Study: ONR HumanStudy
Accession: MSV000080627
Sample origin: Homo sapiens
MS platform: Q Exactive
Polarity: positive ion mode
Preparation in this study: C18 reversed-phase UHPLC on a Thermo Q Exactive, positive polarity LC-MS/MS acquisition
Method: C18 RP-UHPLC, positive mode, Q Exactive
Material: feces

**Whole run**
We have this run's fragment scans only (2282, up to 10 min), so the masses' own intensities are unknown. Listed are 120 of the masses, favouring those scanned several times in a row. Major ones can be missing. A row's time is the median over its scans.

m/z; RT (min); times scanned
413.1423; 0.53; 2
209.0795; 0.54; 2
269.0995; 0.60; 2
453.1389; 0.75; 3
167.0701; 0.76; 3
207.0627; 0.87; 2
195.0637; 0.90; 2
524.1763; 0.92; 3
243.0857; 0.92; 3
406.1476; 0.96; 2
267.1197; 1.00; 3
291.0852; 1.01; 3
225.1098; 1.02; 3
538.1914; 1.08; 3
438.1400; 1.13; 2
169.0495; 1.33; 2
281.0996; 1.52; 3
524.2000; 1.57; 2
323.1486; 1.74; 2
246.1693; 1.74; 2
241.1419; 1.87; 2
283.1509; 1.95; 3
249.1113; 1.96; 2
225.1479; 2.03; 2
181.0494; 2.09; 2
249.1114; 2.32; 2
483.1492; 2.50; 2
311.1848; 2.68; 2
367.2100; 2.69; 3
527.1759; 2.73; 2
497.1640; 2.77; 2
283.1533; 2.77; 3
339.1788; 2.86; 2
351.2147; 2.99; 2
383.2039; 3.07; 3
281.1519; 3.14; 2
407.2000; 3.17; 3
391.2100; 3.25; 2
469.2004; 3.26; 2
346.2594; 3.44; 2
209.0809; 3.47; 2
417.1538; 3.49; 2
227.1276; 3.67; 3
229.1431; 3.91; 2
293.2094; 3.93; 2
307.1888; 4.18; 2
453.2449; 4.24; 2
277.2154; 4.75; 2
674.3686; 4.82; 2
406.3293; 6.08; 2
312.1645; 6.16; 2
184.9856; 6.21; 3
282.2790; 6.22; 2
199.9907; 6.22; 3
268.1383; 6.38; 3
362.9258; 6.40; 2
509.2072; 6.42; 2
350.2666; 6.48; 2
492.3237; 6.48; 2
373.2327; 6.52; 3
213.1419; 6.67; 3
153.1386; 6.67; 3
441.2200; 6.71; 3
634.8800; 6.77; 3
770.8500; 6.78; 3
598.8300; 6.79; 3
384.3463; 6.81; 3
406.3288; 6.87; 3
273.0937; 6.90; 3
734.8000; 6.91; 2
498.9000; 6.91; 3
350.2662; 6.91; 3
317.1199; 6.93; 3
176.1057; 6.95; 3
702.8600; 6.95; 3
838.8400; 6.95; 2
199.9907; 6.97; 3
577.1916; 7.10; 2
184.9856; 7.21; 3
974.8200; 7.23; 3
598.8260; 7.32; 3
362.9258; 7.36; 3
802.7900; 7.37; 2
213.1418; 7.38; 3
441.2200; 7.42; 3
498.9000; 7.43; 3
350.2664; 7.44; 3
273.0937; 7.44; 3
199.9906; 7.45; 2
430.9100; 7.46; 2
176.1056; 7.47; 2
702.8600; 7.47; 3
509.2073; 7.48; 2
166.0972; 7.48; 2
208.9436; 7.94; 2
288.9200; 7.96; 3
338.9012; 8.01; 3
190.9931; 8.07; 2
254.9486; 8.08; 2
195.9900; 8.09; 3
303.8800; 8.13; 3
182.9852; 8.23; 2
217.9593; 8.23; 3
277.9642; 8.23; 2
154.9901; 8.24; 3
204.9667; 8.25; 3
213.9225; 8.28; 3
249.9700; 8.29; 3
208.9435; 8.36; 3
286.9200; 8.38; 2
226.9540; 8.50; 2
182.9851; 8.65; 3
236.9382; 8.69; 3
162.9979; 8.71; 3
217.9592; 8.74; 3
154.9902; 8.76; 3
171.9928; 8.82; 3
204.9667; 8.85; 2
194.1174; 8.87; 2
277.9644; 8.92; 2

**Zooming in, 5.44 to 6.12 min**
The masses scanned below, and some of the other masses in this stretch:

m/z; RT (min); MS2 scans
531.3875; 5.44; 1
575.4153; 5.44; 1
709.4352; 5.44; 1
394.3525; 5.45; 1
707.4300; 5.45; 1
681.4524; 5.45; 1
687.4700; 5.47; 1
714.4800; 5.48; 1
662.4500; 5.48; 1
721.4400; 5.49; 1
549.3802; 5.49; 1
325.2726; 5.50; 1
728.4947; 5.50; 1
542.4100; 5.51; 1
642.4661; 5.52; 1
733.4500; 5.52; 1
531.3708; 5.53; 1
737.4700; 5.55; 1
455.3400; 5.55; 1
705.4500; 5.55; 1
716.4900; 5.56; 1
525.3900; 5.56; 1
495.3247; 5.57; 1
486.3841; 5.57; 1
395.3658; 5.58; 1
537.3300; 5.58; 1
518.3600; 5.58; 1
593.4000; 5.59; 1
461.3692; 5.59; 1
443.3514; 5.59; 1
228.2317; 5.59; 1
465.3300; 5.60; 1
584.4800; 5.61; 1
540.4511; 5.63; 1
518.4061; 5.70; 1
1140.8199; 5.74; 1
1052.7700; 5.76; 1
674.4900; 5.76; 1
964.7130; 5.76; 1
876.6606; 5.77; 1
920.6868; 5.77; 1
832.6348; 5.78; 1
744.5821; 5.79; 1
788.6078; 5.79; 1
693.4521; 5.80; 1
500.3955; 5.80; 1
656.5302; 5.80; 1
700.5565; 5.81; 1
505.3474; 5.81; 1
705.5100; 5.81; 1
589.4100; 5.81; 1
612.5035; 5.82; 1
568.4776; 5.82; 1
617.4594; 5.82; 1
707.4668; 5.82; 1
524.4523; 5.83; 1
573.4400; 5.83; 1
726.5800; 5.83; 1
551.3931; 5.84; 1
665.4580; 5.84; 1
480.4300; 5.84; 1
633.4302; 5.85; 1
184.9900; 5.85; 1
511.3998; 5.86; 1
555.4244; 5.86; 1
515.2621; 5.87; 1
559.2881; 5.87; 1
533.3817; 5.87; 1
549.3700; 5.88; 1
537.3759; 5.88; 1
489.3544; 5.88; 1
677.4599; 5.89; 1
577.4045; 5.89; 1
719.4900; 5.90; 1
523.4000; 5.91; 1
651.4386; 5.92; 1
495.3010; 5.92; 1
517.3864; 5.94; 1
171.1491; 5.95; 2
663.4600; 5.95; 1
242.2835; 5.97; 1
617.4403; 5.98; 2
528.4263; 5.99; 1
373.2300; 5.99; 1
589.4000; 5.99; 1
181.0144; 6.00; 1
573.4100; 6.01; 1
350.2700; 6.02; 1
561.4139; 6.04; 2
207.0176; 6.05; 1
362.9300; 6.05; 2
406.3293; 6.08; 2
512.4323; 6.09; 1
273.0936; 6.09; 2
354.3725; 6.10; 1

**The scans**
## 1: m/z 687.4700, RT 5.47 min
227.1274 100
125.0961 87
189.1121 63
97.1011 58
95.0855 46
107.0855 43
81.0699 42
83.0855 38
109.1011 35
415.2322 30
Best ion formula, uncertain: C37H67O11+.
Annotated peaks: 81.0699: C6H9+; 83.0855: C6H11+; 95.0855: C7H11+; 97.1011: C7H13+; 107.0855: C8H11+; 109.1011: C8H13+; 189.1121: C9H17O4+; 227.1274: C12H19O4+; 415.2322: C21H35O8+

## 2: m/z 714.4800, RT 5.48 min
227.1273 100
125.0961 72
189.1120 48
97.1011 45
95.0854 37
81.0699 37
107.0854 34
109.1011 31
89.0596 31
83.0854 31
Best ion formula, uncertain: C38H68NO11+. (p = 0.55).
Annotated peaks: 81.0699: C6H9+; 83.0854: C6H11+; 95.0854: C7H11+; 97.1011: C7H13+; 107.0854: C8H11+; 109.1011: C8H13+; 189.1120: C9H17O4+; 227.1273: C12H19O4+

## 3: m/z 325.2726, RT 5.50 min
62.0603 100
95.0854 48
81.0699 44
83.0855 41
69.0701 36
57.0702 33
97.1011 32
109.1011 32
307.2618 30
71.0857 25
Composition C20H37O3+; not identified further. (p = 0.91).
Annotated peaks: 57.0702: C4H9+; 69.0701: C5H9+; 71.0857: C5H11+; 81.0699: C6H9+; 83.0855: C6H11+; 95.0854: C7H11+; 97.1011: C7H13+; 109.1011: C8H13+; 307.2618: C20H35O2+ (loss of H2O)

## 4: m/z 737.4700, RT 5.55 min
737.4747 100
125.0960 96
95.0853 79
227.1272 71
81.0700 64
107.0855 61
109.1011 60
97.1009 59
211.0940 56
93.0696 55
Fragments with one fitting formula: 109.1011 C8H13+, 107.0855 C8H11+, 97.1009 C7H13+, 95.0853 C7H11+, 93.0696 C7H9+, 81.0700 C6H9+. No confident formula. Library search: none.

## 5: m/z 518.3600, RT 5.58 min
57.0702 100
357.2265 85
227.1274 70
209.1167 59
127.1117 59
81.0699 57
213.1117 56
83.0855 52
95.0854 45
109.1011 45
Fragments with one fitting formula: 109.1011 C8H13+, 95.0854 C7H11+, 83.0855 C6H11+, 81.0699 C6H9+, 57.0702 C4H9+. Tentative formulas, best first: C27H53NO6P+ 0.30. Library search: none.

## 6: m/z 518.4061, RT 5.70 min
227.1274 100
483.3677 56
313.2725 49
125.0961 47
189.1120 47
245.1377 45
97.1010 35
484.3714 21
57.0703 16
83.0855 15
Best ion formula, uncertain: C28H56NO7+.
Annotated peaks: 57.0703: C4H9+; 83.0855: C6H11+; 97.1010: C7H13+; 189.1120: C9H17O4+; 227.1274: C12H19O4+; 245.1377: C12H21O5+; 313.2725: C19H37O3+; 483.3677: C28H51O6+ (loss of H2O + NH3)

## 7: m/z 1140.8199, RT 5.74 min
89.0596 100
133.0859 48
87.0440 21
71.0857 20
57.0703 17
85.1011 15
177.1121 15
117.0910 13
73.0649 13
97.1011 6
[M+NH4]+ of C56H114O21; a weak lead is Polyethylene glycol cetyl ether, CCCCCCCCCCCCCCCCOCCOCCOCCOCCOCCOCCOCCOCCOCCOCCOCCOCCOCCOCCOCCOCCOCCOCCOCCOCCO or something close to it. (p = 0.50).
Ranked candidates for C56H114O21 [M+NH4]+: Polyethylene glycol cetyl ether, CCCCCCCCCCCCCCCCOCCOCCOCCOCCOCCOCCOCCOCCOCCOCCOCCOCCOCCOCCOCCOCCOCCOCCOCCOCCO: 37%; none of these: 63%
Annotated peaks: 57.0703: C4H9+; 71.0857: C5H11+; 73.0649: C4H9O+; 85.1011: C6H13+; 87.0440: C4H7O2+; 89.0596: C4H9O2+; 97.1011: C7H13+; 117.0910: C6H13O2+; 133.0859: C6H13O3+; 177.1121: C8H17O4+

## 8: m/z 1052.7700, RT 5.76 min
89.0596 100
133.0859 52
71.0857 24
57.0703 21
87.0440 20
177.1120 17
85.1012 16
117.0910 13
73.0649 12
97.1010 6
[M+NH4]+ of C52H106O19; a weak lead is CCCCCCCCCCCCCCCCOCCOCCOCCOCCOCCOCCOCCOCCOCCOCCOCCOCCOCCOCCOCCOCCOCCOCCO or something close to it. (p = 0.66).
Annotated peaks: 57.0703: C4H9+; 71.0857: C5H11+; 73.0649: C4H9O+; 85.1012: C6H13+; 87.0440: C4H7O2+; 89.0596: C4H9O2+; 97.1010: C7H13+; 117.0910: C6H13O2+; 133.0859: C6H13O3+; 177.1120: C8H17O4+

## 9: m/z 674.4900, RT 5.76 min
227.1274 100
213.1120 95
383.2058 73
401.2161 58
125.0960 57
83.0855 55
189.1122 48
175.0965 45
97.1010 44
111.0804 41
Best ion formula, uncertain: C36H68NO10+.
Annotated peaks: 83.0855: C6H11+; 97.1010: C7H13+; 111.0804: C7H11O+; 175.0965: C8H15O4+; 189.1122: C9H17O4+; 213.1120: C11H17O4+; 227.1274: C12H19O4+; 401.2161: C20H33O8+

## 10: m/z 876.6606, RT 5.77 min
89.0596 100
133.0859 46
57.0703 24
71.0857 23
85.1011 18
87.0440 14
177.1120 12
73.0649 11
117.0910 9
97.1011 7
[M+NH4]+ of C44H90O15; a weak lead is CCCCCCCCCCCCCCCCOCCOCCOCCOCCOCCOCCOCCOCCOCCOCCOCCOCCOCCOCCO or something close to it. (p = 0.60).
Annotated peaks: 57.0703: C4H9+; 71.0857: C5H11+; 73.0649: C4H9O+; 85.1011: C6H13+; 87.0440: C4H7O2+; 89.0596: C4H9O2+; 97.1011: C7H13+; 117.0910: C6H13O2+; 133.0859: C6H13O3+; 177.1120: C8H17O4+

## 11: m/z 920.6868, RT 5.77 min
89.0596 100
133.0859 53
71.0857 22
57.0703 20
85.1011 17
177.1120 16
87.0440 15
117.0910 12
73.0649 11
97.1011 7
[M+NH4]+ of C46H94O16; probably CCCCCCCCCCCCCCCCOCCOCCOCCOCCOCCOCCOCCOCCOCCOCCOCCOCCOCCOCCOCCO or a near isomer. (p = 0.72).
Annotated peaks: 57.0703: C4H9+; 71.0857: C5H11+; 73.0649: C4H9O+; 85.1011: C6H13+; 87.0440: C4H7O2+; 89.0596: C4H9O2+; 97.1011: C7H13+; 117.0910: C6H13O2+; 133.0859: C6H13O3+; 177.1120: C8H17O4+

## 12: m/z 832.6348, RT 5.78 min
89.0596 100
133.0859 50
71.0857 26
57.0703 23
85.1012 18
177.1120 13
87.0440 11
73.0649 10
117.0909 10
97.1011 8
[M+NH4]+ of C42H86O14; a weak lead is CCCCCCCCCCCCCCCCOCCOCCOCCOCCOCCOCCOCCOCCOCCOCCOCCOCCOCCO or something close to it. (p = 0.56).
Annotated peaks: 57.0703: C4H9+; 71.0857: C5H11+; 73.0649: C4H9O+; 85.1012: C6H13+; 87.0440: C4H7O2+; 89.0596: C4H9O2+; 97.1011: C7H13+; 117.0909: C6H13O2+; 133.0859: C6H13O3+; 177.1120: C8H17O4+

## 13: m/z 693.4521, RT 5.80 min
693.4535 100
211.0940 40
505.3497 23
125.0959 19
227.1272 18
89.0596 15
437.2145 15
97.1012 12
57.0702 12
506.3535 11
Best ion formula, uncertain: C37H66NaO10+.
Annotated peaks: 57.0702: C4H9+; 97.1012: C7H13+; 211.0940: C9H16NaO4+; 227.1272: C12H19O4+; 437.2145: C21H34NaO8+; 693.4535: C37H66NaO10+ (precursor)

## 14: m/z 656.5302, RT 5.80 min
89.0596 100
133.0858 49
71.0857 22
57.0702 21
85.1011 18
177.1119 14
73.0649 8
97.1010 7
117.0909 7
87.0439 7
[M+NH4]+ of C34H70O10; probably CCCCCCCCCCCCCCCCOCCOCCOCCOCCOCCOCCOCCOCCOCCO or a near isomer. (p = 0.71). Class: Organooxygen compounds.
Annotated peaks: 57.0702: C4H9+; 71.0857: C5H11+; 73.0649: C4H9O+; 85.1011: C6H13+; 87.0439: C4H7O2+; 97.1010: C7H13+; 117.0909: C6H13O2+

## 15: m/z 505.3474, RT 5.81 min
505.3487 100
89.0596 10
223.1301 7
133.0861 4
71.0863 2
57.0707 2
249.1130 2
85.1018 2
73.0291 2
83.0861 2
Ion C28H50NaO6+, likely [M+Na]+ of C28H50O6; structure open. This scan alone may not settle the call. (p = 0.81).
Annotated peaks: 57.0707: C4H9+; 71.0863: C5H11+; 73.0291: C3H5O2+; 83.0861: C6H11+; 85.1018: C6H13+; 223.1301: C11H20NaO3+; 249.1130: C14H17O4+; 505.3487: C28H50NaO6+ (precursor)

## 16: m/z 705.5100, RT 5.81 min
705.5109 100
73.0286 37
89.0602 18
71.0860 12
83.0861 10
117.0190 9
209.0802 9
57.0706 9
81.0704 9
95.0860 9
Best ion formula, uncertain: C36H74NaO11+. This ion alone may not settle the call. (p = 0.72).
Annotated peaks: 57.0706: C4H9+; 71.0860: C5H11+; 73.0286: C3H5O2+; 81.0704: C6H9+; 83.0861: C6H11+; 89.0602: C4H9O2+; 95.0860: C7H11+; 117.0190: C4H5O4+; 209.0802: C11H13O4+; 705.5109: C36H74NaO11+ (precursor)

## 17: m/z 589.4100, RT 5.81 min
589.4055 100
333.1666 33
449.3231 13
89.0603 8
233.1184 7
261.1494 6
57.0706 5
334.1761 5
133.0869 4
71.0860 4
Best ion formula, uncertain: C33H58NaO7+. This scan alone may not settle the call. (p = 0.75).
Annotated peaks: 57.0706: C4H9+; 71.0860: C5H11+; 233.1184: C14H17O3+; 261.1494: C16H21O3+; 333.1666: C17H26NaO5+; 589.4055: C33H58NaO7+ (precursor)

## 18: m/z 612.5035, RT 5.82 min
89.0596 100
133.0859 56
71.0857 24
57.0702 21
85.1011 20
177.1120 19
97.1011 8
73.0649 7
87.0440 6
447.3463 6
[M+NH4]+ of C32H66O9; a weak lead is CCCCCCCCCCCCOCCOCCOCCOCCOCCOCCOCCOCCOCCCC or something close to it. (p = 0.63).
Annotated peaks: 57.0702: C4H9+; 71.0857: C5H11+; 73.0649: C4H9O+; 85.1011: C6H13+; 87.0440: C4H7O2+; 97.1011: C7H13+

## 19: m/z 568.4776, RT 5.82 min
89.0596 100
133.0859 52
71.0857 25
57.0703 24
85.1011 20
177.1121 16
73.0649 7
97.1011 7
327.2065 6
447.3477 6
[M+NH4]+ of C30H62O8; a weak lead is CCCCCCCCCCCCCCCCOCCOCCOCCOCCOCCOCCOCCO or something close to it. (p = 0.65).
Annotated peaks: 57.0703: C4H9+; 71.0857: C5H11+; 73.0649: C4H9O+; 85.1011: C6H13+; 97.1011: C7H13+

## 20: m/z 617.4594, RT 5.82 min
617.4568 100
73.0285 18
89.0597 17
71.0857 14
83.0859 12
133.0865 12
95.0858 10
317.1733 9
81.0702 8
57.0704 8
Elutes with scan 18, and the two masses fit one molecule, C32H66O9, as [M+NH4]+ there and [M+Na]+ here. The ion is then C32H66NaO9+.
Annotated peaks: 57.0704: C4H9+; 71.0857: C5H11+; 73.0285: C3H5O2+; 81.0702: C6H9+; 83.0859: C6H11+; 95.0858: C7H11+; 617.4568: C32H66NaO9+ (precursor)

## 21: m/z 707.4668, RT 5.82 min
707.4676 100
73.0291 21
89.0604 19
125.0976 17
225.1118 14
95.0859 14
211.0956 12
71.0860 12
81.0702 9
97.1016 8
Fragments with one fitting formula: 97.1016 C7H13+, 95.0859 C7H11+, 89.0604 C4H9O2+, 81.0702 C6H9+, 73.0291 C3H5O2+, 71.0860 C5H11+. Possible markers: 89.0604 (polyethylene glycol unit). No confident formula. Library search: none.

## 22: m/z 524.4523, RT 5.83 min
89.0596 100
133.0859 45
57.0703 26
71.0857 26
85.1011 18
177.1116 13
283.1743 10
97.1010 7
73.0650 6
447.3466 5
[M+NH4]+ of C28H58O7; a weak lead is CCCCCCCCCCCCCCCCOCCOCCOCCOCCOCCOCCO or something close to it. (p = 0.65).
Annotated peaks: 57.0703: C4H9+; 71.0857: C5H11+; 73.0650: C4H9O+; 85.1011: C6H13+; 97.1010: C7H13+; 283.1743: C12H27O7+

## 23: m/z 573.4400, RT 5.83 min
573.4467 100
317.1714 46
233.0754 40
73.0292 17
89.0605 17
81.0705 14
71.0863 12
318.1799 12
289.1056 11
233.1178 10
Fragments with one fitting formula: 89.0605 C4H9O2+, 81.0705 C6H9+, 73.0292 C3H5O2+, 71.0863 C5H11+. Possible markers: 89.0605 (polyethylene glycol unit). No confident formula. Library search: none.

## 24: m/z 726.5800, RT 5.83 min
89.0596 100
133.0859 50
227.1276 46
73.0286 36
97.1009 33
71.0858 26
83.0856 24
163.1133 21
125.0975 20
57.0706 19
Fragments with one fitting formula: 97.1009 C7H13+, 89.0596 C4H9O2+, 83.0856 C6H11+, 73.0286 C3H5O2+, 71.0858 C5H11+, 57.0706 C4H9+. Possible markers: 89.0596 (polyethylene glycol unit). No confident formula. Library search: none.

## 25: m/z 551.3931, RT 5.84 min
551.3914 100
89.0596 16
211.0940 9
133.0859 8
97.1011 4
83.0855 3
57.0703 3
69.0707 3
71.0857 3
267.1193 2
Elutes with scan 22, and together they fit one molecule, C28H58O7, as [M+NH4]+ there and [M+2Na-H]+ here. From this scan alone: Best ion formula, uncertain: C30H56NaO7+.
Annotated peaks: 57.0703: C4H9+; 69.0707: C5H9+; 71.0857: C5H11+; 83.0855: C6H11+; 97.1011: C7H13+; 211.0940: C9H16NaO4+; 267.1193: C12H20NaO5+; 551.3914: C30H56NaO7+ (precursor)

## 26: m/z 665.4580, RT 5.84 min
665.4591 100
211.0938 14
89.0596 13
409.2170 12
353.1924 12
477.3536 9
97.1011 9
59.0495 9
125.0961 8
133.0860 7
Best ion formula, uncertain: C36H66NaO9+.
Annotated peaks: 59.0495: C3H7O+; 97.1011: C7H13+; 211.0938: C9H16NaO4+; 409.2170: C20H34NaO7+; 665.4591: C36H66NaO9+ (precursor)

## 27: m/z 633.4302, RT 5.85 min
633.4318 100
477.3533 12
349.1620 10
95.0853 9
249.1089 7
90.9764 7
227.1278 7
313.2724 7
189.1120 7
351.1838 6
Elutes with scan 18, and together they fit one molecule, C32H66O9, as [M+NH4]+ there and [M+K]+ here. Going by this scan only: Fragments with one fitting formula: 95.0853 C7H11+. No confident formula. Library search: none.

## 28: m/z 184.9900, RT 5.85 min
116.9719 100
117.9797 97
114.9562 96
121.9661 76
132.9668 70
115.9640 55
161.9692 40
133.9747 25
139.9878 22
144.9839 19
Reads as inorganic or metal-containing ion. (p = 0.80)

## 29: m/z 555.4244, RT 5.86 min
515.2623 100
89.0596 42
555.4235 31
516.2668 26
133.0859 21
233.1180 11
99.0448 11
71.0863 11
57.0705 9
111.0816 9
Best ion formula, uncertain: C32H59O7+. This ion alone may not settle the call.

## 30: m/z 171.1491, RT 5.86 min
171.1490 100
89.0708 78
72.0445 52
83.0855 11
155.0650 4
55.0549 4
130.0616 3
Ion C9H19N2O+, likely [M+H]+ of C9H18N2O; structure open. (p = 0.90).
Ranked candidates for C9H18N2O [M+H]+: 3-Cyclohexyl-1,1-dimethylurea, CN(C)C(=O)NC1CCCCC1: 28%; none of these: 72%
Annotated peaks: 55.0549: C4H7+; 72.0445: C3H6NO+ (loss of C6H13N); 83.0855: C6H11+ (loss of C3H8N2O); 89.0708: C3H9N2O+ (loss of C6H10); 171.1490: C9H19N2O+ (precursor)

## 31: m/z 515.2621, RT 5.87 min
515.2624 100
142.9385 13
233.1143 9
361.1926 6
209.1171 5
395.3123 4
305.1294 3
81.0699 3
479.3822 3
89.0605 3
Fragments with one fitting formula: 89.0605 C4H9O2+, 81.0699 C6H9+. Possible markers: 89.0605 (polyethylene glycol unit). No confident formula. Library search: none.

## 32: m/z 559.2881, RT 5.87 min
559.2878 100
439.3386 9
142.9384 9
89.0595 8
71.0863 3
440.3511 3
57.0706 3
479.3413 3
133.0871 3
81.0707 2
Fragments with one fitting formula: 89.0595 C4H9O2+, 81.0707 C6H9+, 71.0863 C5H11+, 57.0706 C4H9+. Possible markers: 89.0595 (polyethylene glycol unit). No confident formula. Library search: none.

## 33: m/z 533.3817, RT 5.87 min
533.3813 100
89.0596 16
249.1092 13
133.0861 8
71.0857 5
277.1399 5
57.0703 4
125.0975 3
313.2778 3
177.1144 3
Ion C30H54NaO6+, likely [M+Na]+ of C30H54O6; structure open. This ion alone may not settle the call. (p = 0.80).
Annotated peaks: 57.0703: C4H9+; 71.0857: C5H11+; 249.1092: C12H18NaO4+; 277.1399: C14H22NaO4+; 533.3813: C30H54NaO6+ (precursor)

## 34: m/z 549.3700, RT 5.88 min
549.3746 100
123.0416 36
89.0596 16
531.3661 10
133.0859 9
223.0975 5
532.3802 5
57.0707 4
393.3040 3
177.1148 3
Best ion formula, uncertain: C30H54NaO7+. (p = 0.51).
Annotated peaks: 57.0707: C4H9+; 123.0416: C5H8NaO2+; 223.0975: C12H15O4+; 531.3661: C30H52NaO6+ (loss of H2O); 549.3746: C30H54NaO7+ (precursor)

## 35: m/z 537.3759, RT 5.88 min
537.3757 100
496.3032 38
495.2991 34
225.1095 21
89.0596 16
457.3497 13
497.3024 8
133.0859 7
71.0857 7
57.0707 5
Best ion formula, uncertain: C29H54NaO7+. This scan alone may not settle the call.

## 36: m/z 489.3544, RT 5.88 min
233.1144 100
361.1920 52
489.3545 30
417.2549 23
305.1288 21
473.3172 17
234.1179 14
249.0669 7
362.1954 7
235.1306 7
Composition C28H50NaO5+; not identified further. This scan alone may not settle the call.

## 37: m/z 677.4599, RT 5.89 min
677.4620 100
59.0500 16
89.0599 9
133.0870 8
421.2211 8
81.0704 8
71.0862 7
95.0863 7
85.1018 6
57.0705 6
Fragments with one fitting formula: 95.0863 C7H11+, 89.0599 C4H9O2+, 85.1018 C6H13+, 81.0704 C6H9+, 71.0862 C5H11+, 59.0500 C3H7O+, 57.0705 C4H9+. Possible markers: 89.0599 (polyethylene glycol unit). Tentative formulas, best first: C39H65O9+ 0.41. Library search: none.

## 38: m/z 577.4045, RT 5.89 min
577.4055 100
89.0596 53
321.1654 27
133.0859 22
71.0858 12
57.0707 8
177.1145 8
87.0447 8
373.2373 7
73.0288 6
Ion C32H58NaO7+, likely [M+Na]+ of C32H58O7; structure open. This scan alone may not settle the call. (p = 0.78).
Annotated peaks: 57.0707: C4H9+; 71.0858: C5H11+; 73.0288: C3H5O2+; 87.0447: C4H7O2+; 321.1654: C16H26NaO5+; 373.2373: C21H34NaO4+; 577.4055: C32H58NaO7+ (precursor)

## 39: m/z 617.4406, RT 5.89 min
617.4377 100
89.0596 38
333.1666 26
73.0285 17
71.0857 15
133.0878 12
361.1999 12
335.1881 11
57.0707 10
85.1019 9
Fragments with one fitting formula: 89.0596 C4H9O2+, 85.1019 C6H13+, 73.0285 C3H5O2+, 71.0857 C5H11+, 57.0707 C4H9+. Possible markers: 89.0596 (polyethylene glycol unit). No confident formula. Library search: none.

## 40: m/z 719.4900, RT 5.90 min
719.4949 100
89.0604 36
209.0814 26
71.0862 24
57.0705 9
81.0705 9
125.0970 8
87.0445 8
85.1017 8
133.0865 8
Fragments with one fitting formula: 89.0604 C4H9O2+, 87.0445 C4H7O2+, 85.1017 C6H13+, 81.0705 C6H9+, 71.0862 C5H11+, 57.0705 C4H9+. Possible markers: 89.0604 (polyethylene glycol unit). No confident formula. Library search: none.

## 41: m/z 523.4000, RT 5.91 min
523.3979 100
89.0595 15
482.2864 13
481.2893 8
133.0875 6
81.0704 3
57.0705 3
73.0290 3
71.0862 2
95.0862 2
Fragments with one fitting formula: 95.0862 C7H11+, 89.0595 C4H9O2+, 81.0704 C6H9+, 73.0290 C3H5O2+, 71.0862 C5H11+, 57.0705 C4H9+. Possible markers: 89.0595 (polyethylene glycol unit). No confident formula. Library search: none.

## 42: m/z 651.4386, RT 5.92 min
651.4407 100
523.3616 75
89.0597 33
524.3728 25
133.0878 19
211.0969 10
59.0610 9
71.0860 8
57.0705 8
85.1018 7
Best ion formula, uncertain: C35H64NaO9+. This scan alone may not settle the call. (p = 0.52).
Annotated peaks: 57.0705: C4H9+; 71.0860: C5H11+; 85.1018: C6H13+; 211.0969: C11H15O4+; 651.4407: C35H64NaO9+ (precursor)

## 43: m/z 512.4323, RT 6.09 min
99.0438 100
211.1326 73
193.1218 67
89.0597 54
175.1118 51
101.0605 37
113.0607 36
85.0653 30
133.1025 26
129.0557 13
Ion C30H58NO5+, likely [M+NH4]+ of C30H54O5; structure open. (p = 0.75).
Annotated peaks: 85.0653: C5H9O+; 99.0438: C5H7O2+; 101.0605: C5H9O2+; 113.0607: C6H9O2+; 129.0557: C6H9O3+; 175.1118: C12H15O+; 193.1218: C12H17O2+; 211.1326: C12H19O3+

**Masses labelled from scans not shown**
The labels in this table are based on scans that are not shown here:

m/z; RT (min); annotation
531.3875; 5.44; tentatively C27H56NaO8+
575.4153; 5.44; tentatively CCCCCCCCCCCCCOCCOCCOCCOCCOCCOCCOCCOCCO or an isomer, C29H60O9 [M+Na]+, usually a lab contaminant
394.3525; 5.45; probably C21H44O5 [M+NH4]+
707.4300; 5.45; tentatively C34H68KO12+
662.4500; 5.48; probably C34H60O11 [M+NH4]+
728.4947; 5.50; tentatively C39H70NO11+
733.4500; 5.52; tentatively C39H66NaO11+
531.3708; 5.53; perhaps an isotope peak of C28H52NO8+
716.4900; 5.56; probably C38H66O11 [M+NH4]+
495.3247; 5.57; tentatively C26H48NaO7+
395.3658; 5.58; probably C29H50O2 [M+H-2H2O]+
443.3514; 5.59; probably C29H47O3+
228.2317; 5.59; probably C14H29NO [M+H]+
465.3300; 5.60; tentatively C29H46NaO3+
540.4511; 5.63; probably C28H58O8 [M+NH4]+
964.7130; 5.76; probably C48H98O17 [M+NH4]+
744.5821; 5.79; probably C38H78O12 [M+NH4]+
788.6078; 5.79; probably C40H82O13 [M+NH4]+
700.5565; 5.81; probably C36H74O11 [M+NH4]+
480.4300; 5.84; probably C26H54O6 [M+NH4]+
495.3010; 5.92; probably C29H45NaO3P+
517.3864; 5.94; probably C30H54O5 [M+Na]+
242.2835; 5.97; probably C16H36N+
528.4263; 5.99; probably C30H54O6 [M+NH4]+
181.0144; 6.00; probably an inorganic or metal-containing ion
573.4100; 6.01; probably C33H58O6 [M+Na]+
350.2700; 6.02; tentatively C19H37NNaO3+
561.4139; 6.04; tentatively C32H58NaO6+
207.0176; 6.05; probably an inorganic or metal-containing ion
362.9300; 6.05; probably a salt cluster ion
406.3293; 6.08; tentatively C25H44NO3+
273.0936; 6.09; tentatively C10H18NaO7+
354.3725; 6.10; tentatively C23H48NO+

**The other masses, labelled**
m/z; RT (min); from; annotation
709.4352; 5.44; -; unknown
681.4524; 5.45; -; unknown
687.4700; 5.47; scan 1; tentatively C37H67O11+
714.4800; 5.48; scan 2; tentatively C38H68NO11+
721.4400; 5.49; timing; probably [M+Na]+ of the molecule that gives 716.4900 (C38H66O11)
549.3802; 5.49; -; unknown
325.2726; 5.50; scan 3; C20H37O3+
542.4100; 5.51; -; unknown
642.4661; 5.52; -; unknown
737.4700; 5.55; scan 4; unknown
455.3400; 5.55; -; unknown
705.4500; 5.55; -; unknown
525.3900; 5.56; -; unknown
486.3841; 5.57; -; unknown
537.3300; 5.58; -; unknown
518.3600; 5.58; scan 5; unknown
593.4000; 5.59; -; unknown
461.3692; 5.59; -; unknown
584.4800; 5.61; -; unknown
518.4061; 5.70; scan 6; tentatively C28H56NO7+
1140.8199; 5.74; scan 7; tentatively Polyethylene glycol cetyl ether or an isomer, C56H114O21 [M+NH4]+, usually a lab contaminant
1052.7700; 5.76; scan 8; tentatively CCCCCCCCCCCCCCCCOCCOCCOCCOCCOCCOCCOCCOCCOCCOCCOCCOCCOCCOCCOCCOCCOCCOCCO or an isomer, C52H106O19 [M+NH4]+, usually a lab contaminant
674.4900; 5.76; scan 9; tentatively C36H68NO10+
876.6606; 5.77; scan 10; tentatively CCCCCCCCCCCCCCCCOCCOCCOCCOCCOCCOCCOCCOCCOCCOCCOCCOCCOCCOCCO or an isomer, C44H90O15 [M+NH4]+, usually a lab contaminant
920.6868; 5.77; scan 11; likely CCCCCCCCCCCCCCCCOCCOCCOCCOCCOCCOCCOCCOCCOCCOCCOCCOCCOCCOCCOCCO or an isomer, C46H94O16 [M+NH4]+, usually a lab contaminant
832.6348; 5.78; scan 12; tentatively CCCCCCCCCCCCCCCCOCCOCCOCCOCCOCCOCCOCCOCCOCCOCCOCCOCCOCCO or an isomer, C42H86O14 [M+NH4]+, usually a lab contaminant
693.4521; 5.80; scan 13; tentatively C37H66NaO10+
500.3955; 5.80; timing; probably [M+NH4]+ of the molecule that gives 505.3474 (C28H50O6)
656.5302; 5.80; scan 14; likely CCCCCCCCCCCCCCCCOCCOCCOCCOCCOCCOCCOCCOCCOCCO or an isomer, C34H70O10 [M+NH4]+, usually a lab contaminant
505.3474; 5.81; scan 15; probably C28H50O6 [M+Na]+
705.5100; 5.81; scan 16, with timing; probably [M+Na]+ of the molecule that gives 700.5565 (C36H74O11)
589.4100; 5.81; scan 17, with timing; tentatively C33H58NaO7+, though it may just be [M+K]+ of the molecule that gives 568.4776 (tentatively CCCCCCCCCCCCCCCCOCCOCCOCCOCCOCCOCCOCCO or an isomer), usually a lab contaminant
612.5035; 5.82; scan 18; tentatively CCCCCCCCCCCCOCCOCCOCCOCCOCCOCCOCCOCCOCCCC or an isomer, C32H66O9 [M+NH4]+, usually a lab contaminant
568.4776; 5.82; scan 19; tentatively CCCCCCCCCCCCCCCCOCCOCCOCCOCCOCCOCCOCCO or an isomer, C30H62O8 [M+NH4]+, usually a lab contaminant
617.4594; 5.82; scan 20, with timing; probably [M+Na]+ of the molecule that gives 612.5035 (tentatively CCCCCCCCCCCCOCCOCCOCCOCCOCCOCCOCCOCCOCCCC or an isomer), usually a lab contaminant
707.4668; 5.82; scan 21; unknown
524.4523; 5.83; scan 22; tentatively CCCCCCCCCCCCCCCCOCCOCCOCCOCCOCCOCCO or an isomer, C28H58O7 [M+NH4]+, usually a lab contaminant
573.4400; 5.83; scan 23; unknown
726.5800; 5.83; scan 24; unknown
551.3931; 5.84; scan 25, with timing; tentatively C30H56NaO7+, though it may just be [M+2Na-H]+ of the molecule that gives 524.4523 (tentatively CCCCCCCCCCCCCCCCOCCOCCOCCOCCOCCOCCO or an isomer), usually a lab contaminant
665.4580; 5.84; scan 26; tentatively C36H66NaO9+
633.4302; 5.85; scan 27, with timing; probably [M+K]+ of the molecule that gives 612.5035 (tentatively CCCCCCCCCCCCOCCOCCOCCOCCOCCOCCOCCOCCOCCCC or an isomer), usually a lab contaminant
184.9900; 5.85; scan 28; probably an inorganic or metal-containing ion
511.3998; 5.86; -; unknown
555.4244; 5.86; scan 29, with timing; probably [M+H]+ of the molecule that gives 577.4045 (C32H58O7)
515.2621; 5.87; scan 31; unknown
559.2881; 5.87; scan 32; unknown
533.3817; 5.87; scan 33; probably C30H54O6 [M+Na]+
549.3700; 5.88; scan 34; tentatively C30H54NaO7+
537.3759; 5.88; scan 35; tentatively C29H54NaO7+
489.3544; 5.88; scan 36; probably C28H50NaO5+
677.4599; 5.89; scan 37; unknown
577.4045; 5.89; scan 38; probably C32H58O7 [M+Na]+
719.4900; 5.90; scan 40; unknown
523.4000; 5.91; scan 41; unknown
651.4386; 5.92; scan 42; tentatively C35H64NaO9+
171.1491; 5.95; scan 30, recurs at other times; probably C9H18N2O [M+H]+ (perhaps background, or a peak's tail)
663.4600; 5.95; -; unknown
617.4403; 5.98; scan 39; unknown
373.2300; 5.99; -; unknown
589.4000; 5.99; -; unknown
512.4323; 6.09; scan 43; probably C30H54O5 [M+NH4]+

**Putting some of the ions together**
- At 5.56 min, 2 masses probably come from one molecule, C38H66O11: 716.4900 [M+NH4]+ and 721.4400 [M+Na]+.
- At 5.81 min, 2 masses probably come from one molecule, C36H74O11: 700.5565 [M+NH4]+ and 705.5100 [M+Na]+.
- At 5.81 min, 2 masses probably come from one molecule, C28H50O6: 505.3474 [M+Na]+ and 500.3955 [M+NH4]+.
- At 5.82 min, 3 masses probably come from one molecule, tentatively CCCCCCCCCCCCOCCOCCOCCOCCOCCOCCOCCOCCOCCCC or an isomer (C32H66O9), usually a lab contaminant: 612.5035 [M+NH4]+, 617.4594 [M+Na]+ and 633.4302 [M+K]+.
- At 5.89 min, 2 masses probably come from one molecule, C32H58O7: 577.4045 [M+Na]+ and 555.4244 [M+H]+.